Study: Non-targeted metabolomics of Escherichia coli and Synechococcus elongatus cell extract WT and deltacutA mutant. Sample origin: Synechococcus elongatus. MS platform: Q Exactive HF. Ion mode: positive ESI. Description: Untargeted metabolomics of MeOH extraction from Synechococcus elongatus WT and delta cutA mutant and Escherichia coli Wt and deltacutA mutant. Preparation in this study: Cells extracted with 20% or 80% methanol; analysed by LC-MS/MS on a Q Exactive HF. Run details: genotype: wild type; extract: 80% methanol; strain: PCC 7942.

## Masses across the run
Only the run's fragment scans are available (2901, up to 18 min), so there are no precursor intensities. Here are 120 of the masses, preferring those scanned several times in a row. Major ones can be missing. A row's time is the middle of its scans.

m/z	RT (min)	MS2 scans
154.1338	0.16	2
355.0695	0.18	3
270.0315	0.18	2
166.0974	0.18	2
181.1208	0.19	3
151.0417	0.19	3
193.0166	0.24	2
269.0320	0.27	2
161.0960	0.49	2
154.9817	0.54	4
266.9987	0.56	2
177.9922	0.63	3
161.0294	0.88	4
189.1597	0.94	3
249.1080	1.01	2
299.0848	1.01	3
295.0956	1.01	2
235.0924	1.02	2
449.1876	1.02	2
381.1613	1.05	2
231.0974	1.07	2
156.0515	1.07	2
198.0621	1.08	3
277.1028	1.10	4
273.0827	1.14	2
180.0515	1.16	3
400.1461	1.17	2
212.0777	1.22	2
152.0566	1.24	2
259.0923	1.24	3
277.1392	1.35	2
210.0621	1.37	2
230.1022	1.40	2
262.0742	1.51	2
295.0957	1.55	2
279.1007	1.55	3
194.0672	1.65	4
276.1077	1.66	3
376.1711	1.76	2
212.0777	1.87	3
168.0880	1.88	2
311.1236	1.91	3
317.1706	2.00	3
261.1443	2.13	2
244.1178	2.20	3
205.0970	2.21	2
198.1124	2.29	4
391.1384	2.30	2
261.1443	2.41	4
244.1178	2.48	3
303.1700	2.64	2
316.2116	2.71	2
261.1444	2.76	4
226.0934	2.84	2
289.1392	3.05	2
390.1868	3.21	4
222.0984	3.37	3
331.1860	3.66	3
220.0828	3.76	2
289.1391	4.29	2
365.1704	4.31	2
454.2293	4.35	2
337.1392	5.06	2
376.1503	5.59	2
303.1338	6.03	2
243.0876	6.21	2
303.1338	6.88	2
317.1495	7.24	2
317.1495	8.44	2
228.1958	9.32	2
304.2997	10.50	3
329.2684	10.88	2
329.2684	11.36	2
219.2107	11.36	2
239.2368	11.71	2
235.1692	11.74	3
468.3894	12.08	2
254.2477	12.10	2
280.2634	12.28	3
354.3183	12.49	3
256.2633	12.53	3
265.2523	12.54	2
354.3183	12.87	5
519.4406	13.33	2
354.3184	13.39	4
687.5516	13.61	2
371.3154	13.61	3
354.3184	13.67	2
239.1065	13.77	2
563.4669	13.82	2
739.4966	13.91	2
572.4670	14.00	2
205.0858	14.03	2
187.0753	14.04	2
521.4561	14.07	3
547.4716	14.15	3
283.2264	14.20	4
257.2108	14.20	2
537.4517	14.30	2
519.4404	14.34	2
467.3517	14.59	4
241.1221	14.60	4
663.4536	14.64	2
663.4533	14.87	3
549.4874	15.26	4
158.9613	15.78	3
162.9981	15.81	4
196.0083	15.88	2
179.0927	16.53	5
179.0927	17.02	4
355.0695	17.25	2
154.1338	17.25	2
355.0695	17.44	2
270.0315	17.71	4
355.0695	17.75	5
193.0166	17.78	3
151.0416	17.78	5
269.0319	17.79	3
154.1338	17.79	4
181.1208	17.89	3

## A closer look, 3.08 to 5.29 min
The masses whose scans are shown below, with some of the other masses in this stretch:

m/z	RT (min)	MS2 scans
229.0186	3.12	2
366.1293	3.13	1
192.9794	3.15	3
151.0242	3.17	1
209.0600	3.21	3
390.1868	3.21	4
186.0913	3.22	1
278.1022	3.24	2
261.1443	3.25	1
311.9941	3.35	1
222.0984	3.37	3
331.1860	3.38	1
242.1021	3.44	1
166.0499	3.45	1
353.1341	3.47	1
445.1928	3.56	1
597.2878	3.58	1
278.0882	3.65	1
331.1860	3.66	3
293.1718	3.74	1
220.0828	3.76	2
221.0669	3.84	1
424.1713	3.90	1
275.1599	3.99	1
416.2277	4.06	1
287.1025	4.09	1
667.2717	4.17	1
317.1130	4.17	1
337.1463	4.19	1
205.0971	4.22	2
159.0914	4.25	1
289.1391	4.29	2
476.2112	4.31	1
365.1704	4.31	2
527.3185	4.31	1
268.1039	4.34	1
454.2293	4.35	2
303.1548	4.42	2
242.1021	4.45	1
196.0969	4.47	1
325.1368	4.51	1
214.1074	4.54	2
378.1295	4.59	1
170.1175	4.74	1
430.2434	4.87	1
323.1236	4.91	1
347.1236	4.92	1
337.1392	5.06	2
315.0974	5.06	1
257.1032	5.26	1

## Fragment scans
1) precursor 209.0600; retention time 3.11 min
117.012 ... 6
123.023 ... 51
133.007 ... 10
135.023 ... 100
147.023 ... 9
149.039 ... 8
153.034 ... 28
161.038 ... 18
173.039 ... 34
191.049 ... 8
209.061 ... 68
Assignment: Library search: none. Candidate ion formulas, none certain: C14H9O2+ 0.88. Precursor loses 2 H2O to 173.039.

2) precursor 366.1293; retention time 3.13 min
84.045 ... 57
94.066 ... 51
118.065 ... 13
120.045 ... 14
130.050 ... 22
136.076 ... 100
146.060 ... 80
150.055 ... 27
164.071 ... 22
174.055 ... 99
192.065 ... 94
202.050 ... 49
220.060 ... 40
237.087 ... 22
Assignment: C16H20N3O7+; most likely C16H19N3O7 as [M+H]+. No structure assigned. Class: Carboxylic acids and derivatives.
Peaks:
- 84.045: C4H6NO+
- 94.066: C6H8N+
- 118.065: C8H8N+
- 120.045: C7H6NO+
- 130.050: C5H8NO3+
- 136.076: C8H10NO+
- 146.060: C9H8NO+
- 150.055: C8H8NO2+
- 164.071: C9H10NO2+
- 174.055: C10H8NO2+ (loss of C6H12N2O5)
- 192.065: C10H10NO3+ (loss of C6H10N2O4)
- 202.050: C11H8NO3+ (loss of C5H12N2O4)
- 220.060: C11H10NO4+ (loss of C5H10N2O3)
- 237.087: C11H13N2O4+ (loss of C5H7NO3)
Possible structures for C16H19N3O7 [M+H]+ (probability):
- NC(CCC(=O)NC(CC(=O)c1ccccc1NC=O)C(=O)O)C(=O)O (in silico), p=0.15
- none of these, p=0.85

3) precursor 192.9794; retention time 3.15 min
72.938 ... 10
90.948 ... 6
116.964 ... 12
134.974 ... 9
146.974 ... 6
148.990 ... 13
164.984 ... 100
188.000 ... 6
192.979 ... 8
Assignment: Likely inorganic or metal-containing ion.

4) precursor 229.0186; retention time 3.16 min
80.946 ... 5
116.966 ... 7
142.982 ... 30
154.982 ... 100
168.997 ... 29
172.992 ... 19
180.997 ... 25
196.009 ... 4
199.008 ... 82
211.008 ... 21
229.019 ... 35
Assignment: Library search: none. Formula: undetermined. Precursor loses H2O to 211.008, CH2O to 199.008, C2H4O2 to 168.997.

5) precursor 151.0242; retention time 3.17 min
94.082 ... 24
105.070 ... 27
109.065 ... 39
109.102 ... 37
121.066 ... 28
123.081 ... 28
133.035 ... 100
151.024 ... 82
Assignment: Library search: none. Formula: undetermined.

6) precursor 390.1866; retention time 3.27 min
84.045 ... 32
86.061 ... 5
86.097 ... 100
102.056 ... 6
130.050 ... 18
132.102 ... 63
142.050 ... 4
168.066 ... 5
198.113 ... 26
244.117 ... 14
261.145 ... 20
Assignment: C16H28N3O8+; most likely C16H27N3O8 as [M+H]+. No structure assigned. Class: Carboxylic acids and derivatives.
Peaks:
- 84.045: C4H6NO+
- 86.061: C4H8NO+
- 86.097: C5H12N+
- 102.056: C4H8NO2+
- 130.050: C5H8NO3+
- 132.102: C6H14NO2+
- 142.050: C6H8NO3+
- 168.066: C8H10NO3+
- 198.113: C10H16NO3+ (loss of C6H12N2O5)
- 261.145: C11H21N2O5+ (loss of C5H7NO3)
Possible structures for C16H27N3O8 [M+H]+ (probability):
- CC(C)CC(NC(=O)CCC(NC(=O)CCC(N)C(=O)O)C(=O)O)C(=O)O (in silico), p=0.19
- none of these, p=0.81

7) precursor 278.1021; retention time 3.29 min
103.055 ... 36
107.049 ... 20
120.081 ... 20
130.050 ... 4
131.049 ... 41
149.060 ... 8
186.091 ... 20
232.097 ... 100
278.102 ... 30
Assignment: C14H16NO5+; most likely C14H15NO5 as [M+H]+. No structure assigned. Class: Carboxylic acids and derivatives.
Peaks:
- 103.055: C8H7+ (loss of C6H9NO5)
- 107.049: C7H7O+ (loss of C7H9NO4)
- 120.081: C8H10N+ (loss of C6H6O5)
- 130.050: C5H8NO3+ (loss of C9H8O2)
- 131.049: C9H7O+ (loss of C5H9NO4)
- 149.060: C9H9O2+ (loss of C5H7NO3)
- 186.091: C12H12NO+ (loss of C2H4O4)
- 232.097: C13H14NO3+ (loss of CH2O2)
- 278.102: precursor
Possible structures (probability):
- O=C(O)C1CCC(=O)N1C(Cc1ccccc1)C(=O)O as [M+H]+ (in silico), p=0.17
- 2-[[(1R)-1-carboxy-2-phenylethyl]amino]pentanedioic acid, O=C(O)CCC(NC(Cc1ccccc1)C(=O)O)C(=O)O as [M+H-H2O]+, p=0.07
- O=C(O)C1CC(=O)N(C(Cc2ccccc2)C(=O)O)C1 as [M+H]+, p=0.05
- CC(=CC(=O)O)C(=O)NC(Cc1ccccc1)C(=O)O as [M+H]+, p=0.04
- none of these, p=0.67

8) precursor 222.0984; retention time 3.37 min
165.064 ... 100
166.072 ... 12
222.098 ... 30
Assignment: C9H12N5O2+; most likely C9H11N5O2 as [M+H]+. No structure assigned. Class: Pteridines and derivatives.
Peaks:
- 165.064: C6H7N5O+•
- 166.072: C6H8N5O+ (loss of C3H4O)
- 222.098: precursor

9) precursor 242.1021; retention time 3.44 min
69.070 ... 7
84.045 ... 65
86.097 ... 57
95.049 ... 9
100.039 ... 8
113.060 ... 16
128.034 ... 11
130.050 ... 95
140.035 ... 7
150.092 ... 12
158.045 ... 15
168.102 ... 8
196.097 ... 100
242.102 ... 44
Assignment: The ion is C11H16NO5+.
Peaks:
- 69.070: C5H9+ (loss of C6H7NO5)
- 84.045: C4H6NO+ (loss of C7H10O4)
- 86.097: C5H12N+ (loss of C6H4O5)
- 95.049: C6H7O+ (loss of C5H9NO4)
- 100.039: C4H6NO2+ (loss of C7H10O3)
- 113.060: C6H9O2+ (loss of C5H7NO3)
- 128.034: C5H6NO3+ (loss of C6H10O2)
- 130.050: C5H8NO3+ (loss of C6H8O2)
- 140.035: C6H6NO3+ (loss of C5H10O2)
- 150.092: C9H12NO+ (loss of C2H4O4)
- 158.045: C6H8NO4+ (loss of C5H8O)
- 168.102: C9H14NO2+ (loss of C2H2O3)
- 196.097: C10H14NO3+ (loss of CH2O2)
- 242.102: precursor

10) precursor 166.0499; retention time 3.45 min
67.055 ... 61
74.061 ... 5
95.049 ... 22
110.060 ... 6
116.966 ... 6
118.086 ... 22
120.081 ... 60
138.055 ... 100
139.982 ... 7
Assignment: The ion is C8H8NO3+.
Peaks:
- 67.055: C5H7+ (loss of C3HNO3)
- 95.049: C6H7O+ (loss of C2HNO2)
- 110.060: C6H8NO+ (loss of C2O2)
- 138.055: C7H8NO2+ (loss of CO)

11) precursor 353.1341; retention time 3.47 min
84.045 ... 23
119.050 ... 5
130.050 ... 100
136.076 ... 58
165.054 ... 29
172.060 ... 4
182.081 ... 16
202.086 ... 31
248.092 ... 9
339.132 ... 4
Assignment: C16H21N2O7+; most likely C16H20N2O7 as [M+H]+. No structure assigned. Class: Carboxylic acids and derivatives.
Peaks:
- 84.045: C4H6NO+
- 119.050: C8H7O+
- 130.050: C5H8NO3+
- 136.076: C8H10NO+
- 165.054: C9H9O3+ (loss of C7H12N2O4)
- 172.060: C7H10NO4+ (loss of C9H11NO3)
- 182.081: C9H12NO3+ (loss of C7H9NO4)
- 202.086: C12H12NO2+ (loss of C4H9NO5)
- 248.092: C13H14NO4+ (loss of C3H7NO3)
Possible structures for C16H20N2O7 [M+H]+ (probability):
- CC(=O)NC(CCC(=O)NC(Cc1ccc(O)cc1)C(=O)O)C(=O)O (in silico), p=0.21
- none of these, p=0.79

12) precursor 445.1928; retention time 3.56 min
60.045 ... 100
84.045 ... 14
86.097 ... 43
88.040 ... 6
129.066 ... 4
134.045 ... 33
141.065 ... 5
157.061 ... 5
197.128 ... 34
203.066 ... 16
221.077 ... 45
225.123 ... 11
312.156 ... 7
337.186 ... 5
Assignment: C18H29N4O9+; most likely C18H28N4O9 as [M+H]+. No structure assigned. Class: Polypeptides.
Peaks:
- 60.045: C2H6NO+
- 84.045: C4H6NO+
- 86.097: C5H12N+
- 88.040: C3H6NO2+
- 129.066: C5H9N2O2+
- 134.045: C4H8NO4+
- 141.065: C6H9N2O2+
- 157.061: C6H9N2O3+
- 197.128: C10H17N2O2+
- 203.066: C7H11N2O5+
- 221.077: C7H13N2O6+
- 312.156: C14H22N3O5+ (loss of C4H7NO4)
Possible structures for C18H28N4O9 [M+H]+ (probability):
- CC(C)CC(NC(=O)C1CCC(=O)N1)C(=O)NC(CO)C(=O)NC(CC(=O)O)C(=O)O (in silico), p=0.17
- CCC(C)C(NC(=O)C1CCC(=O)N1)C(=O)NC(CO)C(=O)NC(CC(=O)O)C(=O)O (in silico), p=0.03
- none of these, p=0.80

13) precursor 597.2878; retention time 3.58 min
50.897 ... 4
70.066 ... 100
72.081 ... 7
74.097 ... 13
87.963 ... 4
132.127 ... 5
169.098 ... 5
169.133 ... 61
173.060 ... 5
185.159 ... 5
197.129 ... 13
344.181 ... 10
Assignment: C26H41N6O10+; most likely C26H40N6O10 as [M+H]+. No structure assigned. Class: Polypeptides.
Peaks:
- 70.066: C4H8N+
- 72.081: C4H10N+
- 74.097: C4H12N+
- 169.098: C8H13N2O2+
- 169.133: C9H17N2O+
- 173.060: C11H9O2+
- 197.129: C10H17N2O2+
- 344.181: C13H24N6O5+•

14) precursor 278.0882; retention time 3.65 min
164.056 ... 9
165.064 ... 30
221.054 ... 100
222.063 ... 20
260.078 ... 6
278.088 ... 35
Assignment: Ion C11H12N5O4+; neutral C11H11N5O4, RDBE 9; structure open.
Peaks:
- 164.056: C6H6N5O+ (loss of C5H6O3)
- 165.064: C6H7N5O+•
- 221.054: C8H7N5O3+•
- 222.063: C8H8N5O3+ (loss of C3H4O)
- 260.078: C11H10N5O3+ (loss of H2O)
- 278.088: precursor

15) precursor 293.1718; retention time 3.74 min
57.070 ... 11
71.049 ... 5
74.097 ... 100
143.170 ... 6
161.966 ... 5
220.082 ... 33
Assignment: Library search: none. Candidate ion formulas, none certain: C13H29N2OS2+ 0.29. Small ions: 74.097 C4H12N+, 71.049 C4H7O+.

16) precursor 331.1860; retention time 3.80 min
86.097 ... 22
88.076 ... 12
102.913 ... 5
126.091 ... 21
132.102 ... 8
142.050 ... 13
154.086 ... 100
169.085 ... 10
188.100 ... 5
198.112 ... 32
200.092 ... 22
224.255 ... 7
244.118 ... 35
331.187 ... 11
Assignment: C15H27N2O6+; most likely C15H26N2O6 as [M+H]+. No structure assigned. Class: Carboxylic acids and derivatives.
Peaks:
- 86.097: C5H12N+
- 88.076: C4H10NO+
- 126.091: C7H12NO+
- 132.102: C6H14NO2+ (loss of C9H13NO4)
- 142.050: C6H8NO3+ (loss of C9H19NO3)
- 154.086: C8H12NO2+ (loss of C7H15NO4)
- 169.085: C9H13O3+ (loss of C6H14N2O3)
- 198.112: C10H16NO3+ (loss of C5H11NO3)
- 200.092: C9H14NO4+ (loss of C6H13NO2)
- 244.118: C11H18NO5+ (loss of C4H9NO)
- 331.187: precursor

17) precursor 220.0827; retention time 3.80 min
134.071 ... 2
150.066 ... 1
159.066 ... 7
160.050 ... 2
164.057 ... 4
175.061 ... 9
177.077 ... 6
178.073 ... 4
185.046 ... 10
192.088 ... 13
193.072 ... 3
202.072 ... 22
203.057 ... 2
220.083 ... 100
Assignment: Level 2: C9H9N5O2 | [M+H]+ | CCC(=O)c1cnc2[nH]c(N)nc(=O)c2n1.
Peaks:
- 134.071: C7H8N3+ (loss of C2H2N2O2)
- 150.066: C7H8N3O+ (loss of C2H2N2O)
- 159.066: C8H7N4+ (loss of CH3NO2)
- 160.050: C8H6N3O+ (loss of CH4N2O)
- 164.057: C6H6N5O+ (loss of C3H4O)
- 175.061: C8H7N4O+ (loss of CH3NO)
- 177.077: C8H9N4O+ (loss of HNCO)
- 178.073: C7H8N5O+ (loss of C2H2O)
- 185.046: C9H5N4O+ (loss of H2O + NH3)
- 192.088: C8H10N5O+ (loss of CO)
- 193.072: C8H9N4O2+ (loss of HCN)
- 202.072: C9H8N5O+ (loss of H2O)
- 203.057: C9H7N4O2+ (loss of NH3)
- 220.083: precursor

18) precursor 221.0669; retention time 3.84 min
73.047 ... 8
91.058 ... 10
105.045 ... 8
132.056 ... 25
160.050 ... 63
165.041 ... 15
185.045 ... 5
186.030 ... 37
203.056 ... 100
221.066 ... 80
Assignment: Neutral formula C9H8N4O3 ([M+H]+); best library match 6-propionylpteridine-2,4(1H,3H)-dione, SMILES CCC(=O)c1cnc2[nH]c(=O)[nH]c(=O)c2n1. Stereochemistry is not determined.
Peaks:
- 105.045: C6H5N2+ (loss of C3H4N2O3)
- 132.056: C7H6N3+ (loss of C2H3NO3)
- 160.050: C8H6N3O+ (loss of CH3NO2)
- 165.041: C6H5N4O2+ (loss of C3H4O)
- 185.045: C9H5N4O+ (loss of 2 H2O)
- 203.056: C9H7N4O2+ (loss of H2O)
- 221.066: precursor

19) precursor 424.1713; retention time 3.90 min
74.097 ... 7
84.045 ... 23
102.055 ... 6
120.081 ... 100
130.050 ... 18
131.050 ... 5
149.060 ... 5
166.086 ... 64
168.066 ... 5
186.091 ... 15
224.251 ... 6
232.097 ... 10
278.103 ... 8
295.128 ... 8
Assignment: C19H26N3O8+; most likely C19H25N3O8 as [M+H]+. No structure assigned. Class: Carboxylic acids and derivatives.
Peaks:
- 74.097: C4H12N+
- 84.045: C4H6NO+
- 102.055: C4H8NO2+
- 120.081: C8H10N+
- 130.050: C5H8NO3+
- 131.050: C9H7O+
- 149.060: C9H9O2+
- 166.086: C9H12NO2+
- 168.066: C8H10NO3+
- 186.091: C12H12NO+
- 232.097: C13H14NO3+ (loss of C6H12N2O5)
- 278.103: C14H16NO5+ (loss of C5H10N2O3)
- 295.128: C14H19N2O5+ (loss of C5H7NO3)
Possible structures for C19H25N3O8 [M+H]+ (probability):
- NC(CCC(=O)NC(CCC(=O)NC(Cc1ccccc1)C(=O)O)C(=O)O)C(=O)O (in silico), p=0.17
- NC(CCC(=O)NC(CCC(=O)O)C(=O)NC(Cc1ccccc1)C(=O)O)C(=O)O (in silico), p=0.03
- none of these, p=0.80

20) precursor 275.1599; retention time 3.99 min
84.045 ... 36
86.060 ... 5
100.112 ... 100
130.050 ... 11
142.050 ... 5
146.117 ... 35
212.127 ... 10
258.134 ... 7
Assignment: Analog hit: gamma-Glutamylleucine | CC(C)CC(N=C(O)CCC(N)C(=O)O)C(=O)O | [M+H]+ | delta +14.0157 | +CH2. (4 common, 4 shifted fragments) That gives C12H22N2O5 ([M+H]+). Most simply one more CH2 (methylated form or homolog), position undetermined.
Peaks:
- 84.045: C4H6NO+ (loss of C8H17NO4)
- 86.060: C4H8NO+ (loss of C8H15NO4)
- 100.112: C6H14N+ (loss of C6H9NO5)
- 130.050: C5H8NO3+ (loss of C7H15NO2)
- 142.050: C6H8NO3+ (loss of C6H15NO2)
- 146.117: C7H16NO2+ (loss of C5H7NO3)
- 258.134: C12H20NO5+ (loss of NH3)

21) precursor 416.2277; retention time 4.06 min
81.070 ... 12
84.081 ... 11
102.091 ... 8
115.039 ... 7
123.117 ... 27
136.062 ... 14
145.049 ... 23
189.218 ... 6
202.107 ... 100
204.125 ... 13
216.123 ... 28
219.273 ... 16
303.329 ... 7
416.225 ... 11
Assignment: C20H34NO8+; most likely C20H33NO8 as [M+H]+. No structure assigned.
Peaks:
- 81.070: C6H9+
- 84.081: C5H10N+
- 102.091: C5H12NO+
- 115.039: C5H7O3+
- 123.117: C9H15+
- 145.049: C6H9O4+
- 202.107: C9H16NO4+
- 216.123: C10H18NO4+
- 416.225: precursor
Possible structures for C20H33NO8 [M+H]+ (probability):
- COC(=O)CCC(=O)OC1CC(C)(C)N(CCOC(=O)CCC(=O)O)C(C)(C)C1 (in silico), p=0.21
- none of these, p=0.79

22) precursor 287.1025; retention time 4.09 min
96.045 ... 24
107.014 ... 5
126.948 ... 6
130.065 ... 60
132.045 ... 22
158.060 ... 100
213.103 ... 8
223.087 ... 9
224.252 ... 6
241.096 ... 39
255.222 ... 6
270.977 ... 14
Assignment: C15H15N2O4+; most likely C15H14N2O4 as [M+H]+. No structure assigned.
Peaks:
- 96.045: C5H6NO+ (loss of C10H9NO3)
- 130.065: C9H8N+ (loss of C6H7NO4)
- 132.045: C8H6NO+ (loss of C7H9NO3)
- 158.060: C10H8NO+ (loss of C5H7NO3)
- 213.103: C13H13N2O+ (loss of C2H2O3)
- 223.087: C14H11N2O+ (loss of CH2O2 + H2O)

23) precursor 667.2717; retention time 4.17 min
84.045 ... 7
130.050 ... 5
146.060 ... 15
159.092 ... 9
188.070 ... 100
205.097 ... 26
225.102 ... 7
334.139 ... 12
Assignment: The ion is C32H39N6O10+. Class: Carboxylic acids and derivatives.
Peaks:
- 84.045: C4H6NO+
- 130.050: C5H8NO3+
- 146.060: C9H8NO+
- 159.092: C10H11N2+
- 188.070: C11H10NO2+
- 205.097: C11H13N2O2+
- 225.102: C14H13N2O+

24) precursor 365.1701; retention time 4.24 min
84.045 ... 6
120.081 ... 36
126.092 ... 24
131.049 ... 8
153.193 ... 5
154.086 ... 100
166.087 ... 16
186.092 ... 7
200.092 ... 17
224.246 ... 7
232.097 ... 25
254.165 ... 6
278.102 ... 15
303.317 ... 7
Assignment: C18H25N2O6+; most likely C18H24N2O6 as [M+H]+. No structure assigned. Class: Carboxylic acids and derivatives.
Peaks:
- 84.045: C4H6NO+
- 120.081: C8H10N+
- 126.092: C7H12NO+
- 131.049: C9H7O+
- 154.086: C8H12NO2+
- 166.087: C9H12NO2+ (loss of C9H13NO4)
- 186.092: C12H12NO+ (loss of C6H13NO5)
- 200.092: C9H14NO4+ (loss of C9H11NO2)
- 232.097: C13H14NO3+ (loss of C5H11NO3)
- 278.102: C14H16NO5+ (loss of C4H9NO)
Possible structures for C18H24N2O6 [M+H]+ (probability):
- CC(C)C(=O)NC(CCC(=O)NC(Cc1ccccc1)C(=O)O)C(=O)O (in silico), p=0.16
- CCCC(=O)NC(CCC(=O)NC(Cc1ccccc1)C(=O)O)C(=O)O (in silico), p=0.06
- none of these, p=0.78

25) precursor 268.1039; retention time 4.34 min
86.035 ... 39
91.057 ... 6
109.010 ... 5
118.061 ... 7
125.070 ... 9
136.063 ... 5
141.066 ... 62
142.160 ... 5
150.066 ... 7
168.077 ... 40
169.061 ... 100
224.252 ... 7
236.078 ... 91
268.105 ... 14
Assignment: C10H14N5O4+; most likely C10H13N5O4 as [M+H]+. No structure assigned.
Peaks:
- 118.061: C3H8N3O2+ (loss of C7H6N2O2)
- 125.070: C6H9N2O+ (loss of C4H5N3O3)
- 141.066: C6H9N2O2+ (loss of C4H5N3O2)
- 150.066: C7H8N3O+ (loss of C3H6N2O3)
- 168.077: C7H10N3O2+ (loss of C3H4N2O2)
- 169.061: C7H9N2O3+ (loss of C3H5N3O)
- 236.078: C9H10N5O3+ (loss of CH4O)
- 268.105: precursor

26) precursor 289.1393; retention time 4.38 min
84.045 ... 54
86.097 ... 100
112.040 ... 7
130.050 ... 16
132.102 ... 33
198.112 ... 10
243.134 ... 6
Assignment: C12H21N2O6+; most likely C12H20N2O6 as [M+H]+. No structure assigned. Class: Carboxylic acids and derivatives.
Peaks:
- 84.045: C4H6NO+
- 86.097: C5H12N+
- 112.040: C5H6NO2+ (loss of C7H15NO4)
- 130.050: C5H8NO3+ (loss of C7H13NO3)
- 132.102: C6H14NO2+ (loss of C6H7NO4)
- 198.112: C10H16NO3+ (loss of C2H5NO3)
- 243.134: C11H19N2O4+ (loss of CH2O2)

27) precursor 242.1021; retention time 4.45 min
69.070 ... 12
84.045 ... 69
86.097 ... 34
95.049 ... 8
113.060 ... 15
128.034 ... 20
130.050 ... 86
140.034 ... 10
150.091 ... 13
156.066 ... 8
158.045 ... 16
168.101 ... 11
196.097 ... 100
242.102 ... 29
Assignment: The ion is C11H16NO5+.
Peaks:
- 69.070: C5H9+ (loss of C6H7NO5)
- 84.045: C4H6NO+ (loss of C7H10O4)
- 86.097: C5H12N+ (loss of C6H4O5)
- 95.049: C6H7O+ (loss of C5H9NO4)
- 113.060: C6H9O2+ (loss of C5H7NO3)
- 128.034: C5H6NO3+ (loss of C6H10O2)
- 130.050: C5H8NO3+ (loss of C6H8O2)
- 140.034: C6H6NO3+ (loss of C5H10O2)
- 150.091: C9H12NO+ (loss of C2H4O4)
- 156.066: C7H10NO3+ (loss of C4H6O2)
- 158.045: C6H8NO4+ (loss of C5H8O)
- 168.101: C9H14NO2+ (loss of C2H2O3)
- 196.097: C10H14NO3+ (loss of CH2O2)
- 242.102: precursor

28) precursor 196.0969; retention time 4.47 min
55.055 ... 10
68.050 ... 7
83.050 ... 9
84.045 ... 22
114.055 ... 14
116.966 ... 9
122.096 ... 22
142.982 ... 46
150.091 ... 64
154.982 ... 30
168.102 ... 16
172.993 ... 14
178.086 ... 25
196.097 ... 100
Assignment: The ion is C10H14NO3+. Class: Carboxylic acids and derivatives.
Peaks:
- 55.055: C4H7+ (loss of C6H7NO3)
- 68.050: C4H6N+ (loss of C6H8O3)
- 83.050: C5H7O+ (loss of C5H7NO2)
- 84.045: C4H6NO+ (loss of C6H8O2)
- 114.055: C5H8NO2+ (loss of C5H6O)
- 122.096: C8H12N+ (loss of C2H2O3)
- 150.091: C9H12NO+ (loss of CH2O2)
- 168.102: C9H14NO2+ (loss of CO)
- 178.086: C10H12NO2+ (loss of H2O)
- 196.097: precursor

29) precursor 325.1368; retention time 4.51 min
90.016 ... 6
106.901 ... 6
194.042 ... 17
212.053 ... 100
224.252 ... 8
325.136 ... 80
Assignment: C13H22N2NaO6+; most likely C13H22N2O6 as [M+Na]+. No structure assigned. Class: Carboxylic acids and derivatives. A better scan would help confirm this.
Peaks:
- 194.042: C7H9NNaO4+ (loss of C6H13NO2)
- 212.053: C7H11NNaO5+ (loss of C6H11NO)
- 325.136: precursor

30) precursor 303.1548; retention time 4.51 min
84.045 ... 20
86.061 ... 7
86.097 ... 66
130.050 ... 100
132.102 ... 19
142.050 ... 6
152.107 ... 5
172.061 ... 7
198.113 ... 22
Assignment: C13H23N2O6+; most likely C13H22N2O6 as [M+H]+. No structure assigned. Class: Carboxylic acids and derivatives.
Peaks:
- 84.045: C4H6NO+
- 86.061: C4H8NO+
- 86.097: C5H12N+
- 130.050: C5H8NO3+ (loss of C8H15NO3)
- 132.102: C6H14NO2+ (loss of C7H9NO4)
- 142.050: C6H8NO3+ (loss of C7H15NO3)
- 152.107: C9H14NO+ (loss of C4H9NO5)
- 172.061: C7H10NO4+ (loss of C6H13NO2)
- 198.113: C10H16NO3+ (loss of C3H7NO3)
Possible structures for C13H22N2O6 [M+H]+ (probability):
- CC(=O)NC(CCC(=O)NC(CC(C)C)C(=O)O)C(=O)O (in silico), p=0.19
- none of these, p=0.81

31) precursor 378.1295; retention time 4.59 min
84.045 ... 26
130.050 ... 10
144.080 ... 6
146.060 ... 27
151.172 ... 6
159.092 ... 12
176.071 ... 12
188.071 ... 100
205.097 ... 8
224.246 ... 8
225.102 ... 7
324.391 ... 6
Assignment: C17H20N3O7+; most likely C17H19N3O7 as [M+H]+. No structure assigned. Class: Carboxylic acids and derivatives.
Peaks:
- 84.045: C4H6NO+
- 130.050: C5H8NO3+
- 144.080: C10H10N+
- 146.060: C9H8NO+
- 159.092: C10H11N2+
- 176.071: C10H10NO2+
- 188.071: C11H10NO2+ (loss of C6H10N2O5)
- 205.097: C11H13N2O2+ (loss of C6H7NO5)
- 225.102: C14H13N2O+ (loss of C3H7NO6)

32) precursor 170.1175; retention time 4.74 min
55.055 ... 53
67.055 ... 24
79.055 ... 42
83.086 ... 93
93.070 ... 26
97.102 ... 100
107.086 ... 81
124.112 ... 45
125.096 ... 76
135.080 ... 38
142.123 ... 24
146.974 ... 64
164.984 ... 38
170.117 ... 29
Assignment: The ion is C9H16NO2+.
Peaks:
- 55.055: C4H7+ (loss of C5H9NO2)
- 67.055: C5H7+ (loss of C4H9NO2)
- 79.055: C6H7+ (loss of C3H9NO2)
- 83.086: C6H11+ (loss of C3H5NO2)
- 93.070: C7H9+ (loss of C2H7NO2)
- 97.102: C7H13+ (loss of C2H3NO2)
- 107.086: C8H11+ (loss of CH5NO2)
- 124.112: C8H14N+ (loss of CH2O2)
- 125.096: C8H13O+ (loss of CH3NO)
- 135.080: C9H11O+ (loss of H2O + NH3)
- 142.123: C8H16NO+ (loss of CO)
- 170.117: precursor

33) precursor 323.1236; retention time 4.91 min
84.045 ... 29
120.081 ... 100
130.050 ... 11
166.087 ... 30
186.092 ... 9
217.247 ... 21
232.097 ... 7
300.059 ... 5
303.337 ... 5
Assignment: C15H19N2O6+; most likely C15H18N2O6 as [M+H]+. No structure assigned. Class: Carboxylic acids and derivatives.
Peaks:
- 84.045: C4H6NO+
- 120.081: C8H10N+
- 130.050: C5H8NO3+ (loss of C10H11NO3)
- 166.087: C9H12NO2+ (loss of C6H7NO4)
- 186.092: C12H12NO+ (loss of C3H7NO5)
- 232.097: C13H14NO3+ (loss of C2H5NO3)
Possible structures for C15H18N2O6 [M+H]+ (probability):
- O=CNC(CCC(=O)NC(Cc1ccccc1)C(=O)O)C(=O)O (in silico), p=0.18
- none of these, p=0.82

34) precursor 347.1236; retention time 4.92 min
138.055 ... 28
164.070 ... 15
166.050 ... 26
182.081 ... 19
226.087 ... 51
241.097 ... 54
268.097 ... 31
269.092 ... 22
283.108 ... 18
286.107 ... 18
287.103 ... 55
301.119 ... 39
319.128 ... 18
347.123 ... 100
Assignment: C17H19N2O6+; most likely C17H18N2O6 as [M+H]+. No structure assigned.
Peaks:
- 138.055: C7H8NO2+
- 166.050: C8H8NO3+ (loss of C9H11NO3)
- 182.081: C9H12NO3+ (loss of C8H7NO3)
- 226.087: C14H12NO2+ (loss of C3H7NO4)
- 241.097: C14H13N2O2+ (loss of C3H6O4)
- 268.097: C16H14NO3+ (loss of CH5NO3)
- 269.092: C15H13N2O3+ (loss of C2H6O3)
- 283.108: C16H15N2O3+ (loss of CH2O2 + H2O)
- 286.107: C16H16NO4+ (loss of CH3NO2)
- 287.103: C15H15N2O4+ (loss of C2H4O2)
- 301.119: C16H17N2O4+ (loss of CH2O2)
- 347.123: precursor

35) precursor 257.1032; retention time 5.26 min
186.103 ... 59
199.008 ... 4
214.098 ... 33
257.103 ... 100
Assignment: C13H13N4O2+; most likely C13H12N4O2 as [M+H]+. No structure assigned. Class: Pteridines and derivatives.
Peaks:
- 186.103: C11H12N3+ (loss of C2HNO2)
- 214.098: C12H12N3O+ (loss of HNCO)
- 257.103: precursor
Possible structures for C13H12N4O2 [M+H]+ (probability):
- Lumiflavin, Cc1cc2nc3c(O)nc(=O)nc-3n(C)c2cc1C, p=0.28
- none of these, p=0.72

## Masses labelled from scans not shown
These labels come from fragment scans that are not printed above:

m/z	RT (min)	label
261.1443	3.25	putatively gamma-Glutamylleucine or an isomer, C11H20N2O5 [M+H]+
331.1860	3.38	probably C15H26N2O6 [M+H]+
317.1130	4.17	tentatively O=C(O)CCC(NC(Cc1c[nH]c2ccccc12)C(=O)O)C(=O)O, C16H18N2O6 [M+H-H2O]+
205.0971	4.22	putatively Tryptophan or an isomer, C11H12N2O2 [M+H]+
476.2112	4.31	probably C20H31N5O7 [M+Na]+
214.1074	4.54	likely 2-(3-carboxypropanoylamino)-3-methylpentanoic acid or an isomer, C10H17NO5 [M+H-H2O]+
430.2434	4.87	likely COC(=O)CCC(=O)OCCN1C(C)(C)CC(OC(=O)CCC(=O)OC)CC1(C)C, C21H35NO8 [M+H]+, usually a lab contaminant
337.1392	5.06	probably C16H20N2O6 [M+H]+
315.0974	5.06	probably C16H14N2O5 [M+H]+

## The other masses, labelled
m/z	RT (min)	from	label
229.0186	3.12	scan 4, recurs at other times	unknown (perhaps background, or a peak's tail)
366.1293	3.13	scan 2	probably C16H19N3O7 [M+H]+
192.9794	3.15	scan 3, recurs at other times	probably an inorganic or metal-containing ion (perhaps background, or a peak's tail)
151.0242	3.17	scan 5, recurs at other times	unknown (perhaps background, or a peak's tail)
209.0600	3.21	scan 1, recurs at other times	unknown (perhaps background, or a peak's tail)
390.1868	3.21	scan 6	probably C16H27N3O8 [M+H]+
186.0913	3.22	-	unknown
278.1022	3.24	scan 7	probably C14H15NO5 [M+H]+
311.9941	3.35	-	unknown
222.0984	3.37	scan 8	probably C9H11N5O2 [M+H]+
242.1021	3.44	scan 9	C11H16NO5+
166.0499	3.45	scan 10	C8H8NO3+
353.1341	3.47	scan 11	probably C16H20N2O7 [M+H]+
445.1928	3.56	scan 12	probably C18H28N4O9 [M+H]+
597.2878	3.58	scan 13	probably C26H40N6O10 [M+H]+
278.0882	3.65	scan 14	C11H12N5O4+
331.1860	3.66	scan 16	probably C15H26N2O6 [M+H]+
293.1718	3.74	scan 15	unknown
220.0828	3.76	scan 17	putatively CCC(=O)c1cnc2[nH]c(N)nc(=O)c2n1, C9H9N5O2 [M+H]+
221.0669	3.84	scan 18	putatively 6-propionylpteridine-2,4(1H,3H)-dione, C9H8N4O3 [M+H]+
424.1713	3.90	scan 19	probably C19H25N3O8 [M+H]+
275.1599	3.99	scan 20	probably C12H22N2O5 [M+H]+
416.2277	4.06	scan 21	probably C20H33NO8 [M+H]+
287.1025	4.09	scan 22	probably C15H14N2O4 [M+H]+
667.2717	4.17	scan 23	C32H39N6O10+
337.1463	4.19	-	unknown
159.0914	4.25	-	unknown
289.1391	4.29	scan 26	probably C12H20N2O6 [M+H]+
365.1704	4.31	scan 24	probably C18H24N2O6 [M+H]+
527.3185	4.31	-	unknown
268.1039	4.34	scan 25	probably C10H13N5O4 [M+H]+
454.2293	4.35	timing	probably [M+H]+ of the molecule that gives 476.2112 (C20H31N5O7)
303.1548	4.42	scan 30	probably C13H22N2O6 [M+H]+
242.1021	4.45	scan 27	C11H16NO5+
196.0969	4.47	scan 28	C10H14NO3+
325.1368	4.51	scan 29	probably C13H22N2O6 [M+Na]+
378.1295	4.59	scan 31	probably C17H19N3O7 [M+H]+
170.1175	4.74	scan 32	C9H16NO2+
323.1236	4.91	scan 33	probably C15H18N2O6 [M+H]+
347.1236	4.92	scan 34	probably C17H18N2O6 [M+H]+
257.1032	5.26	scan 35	probably C13H12N4O2 [M+H]+

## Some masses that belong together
- At 4.31 min, 2 masses probably come from one molecule, C20H31N5O7: 476.2112 [M+Na]+ and 454.2293 [M+H]+.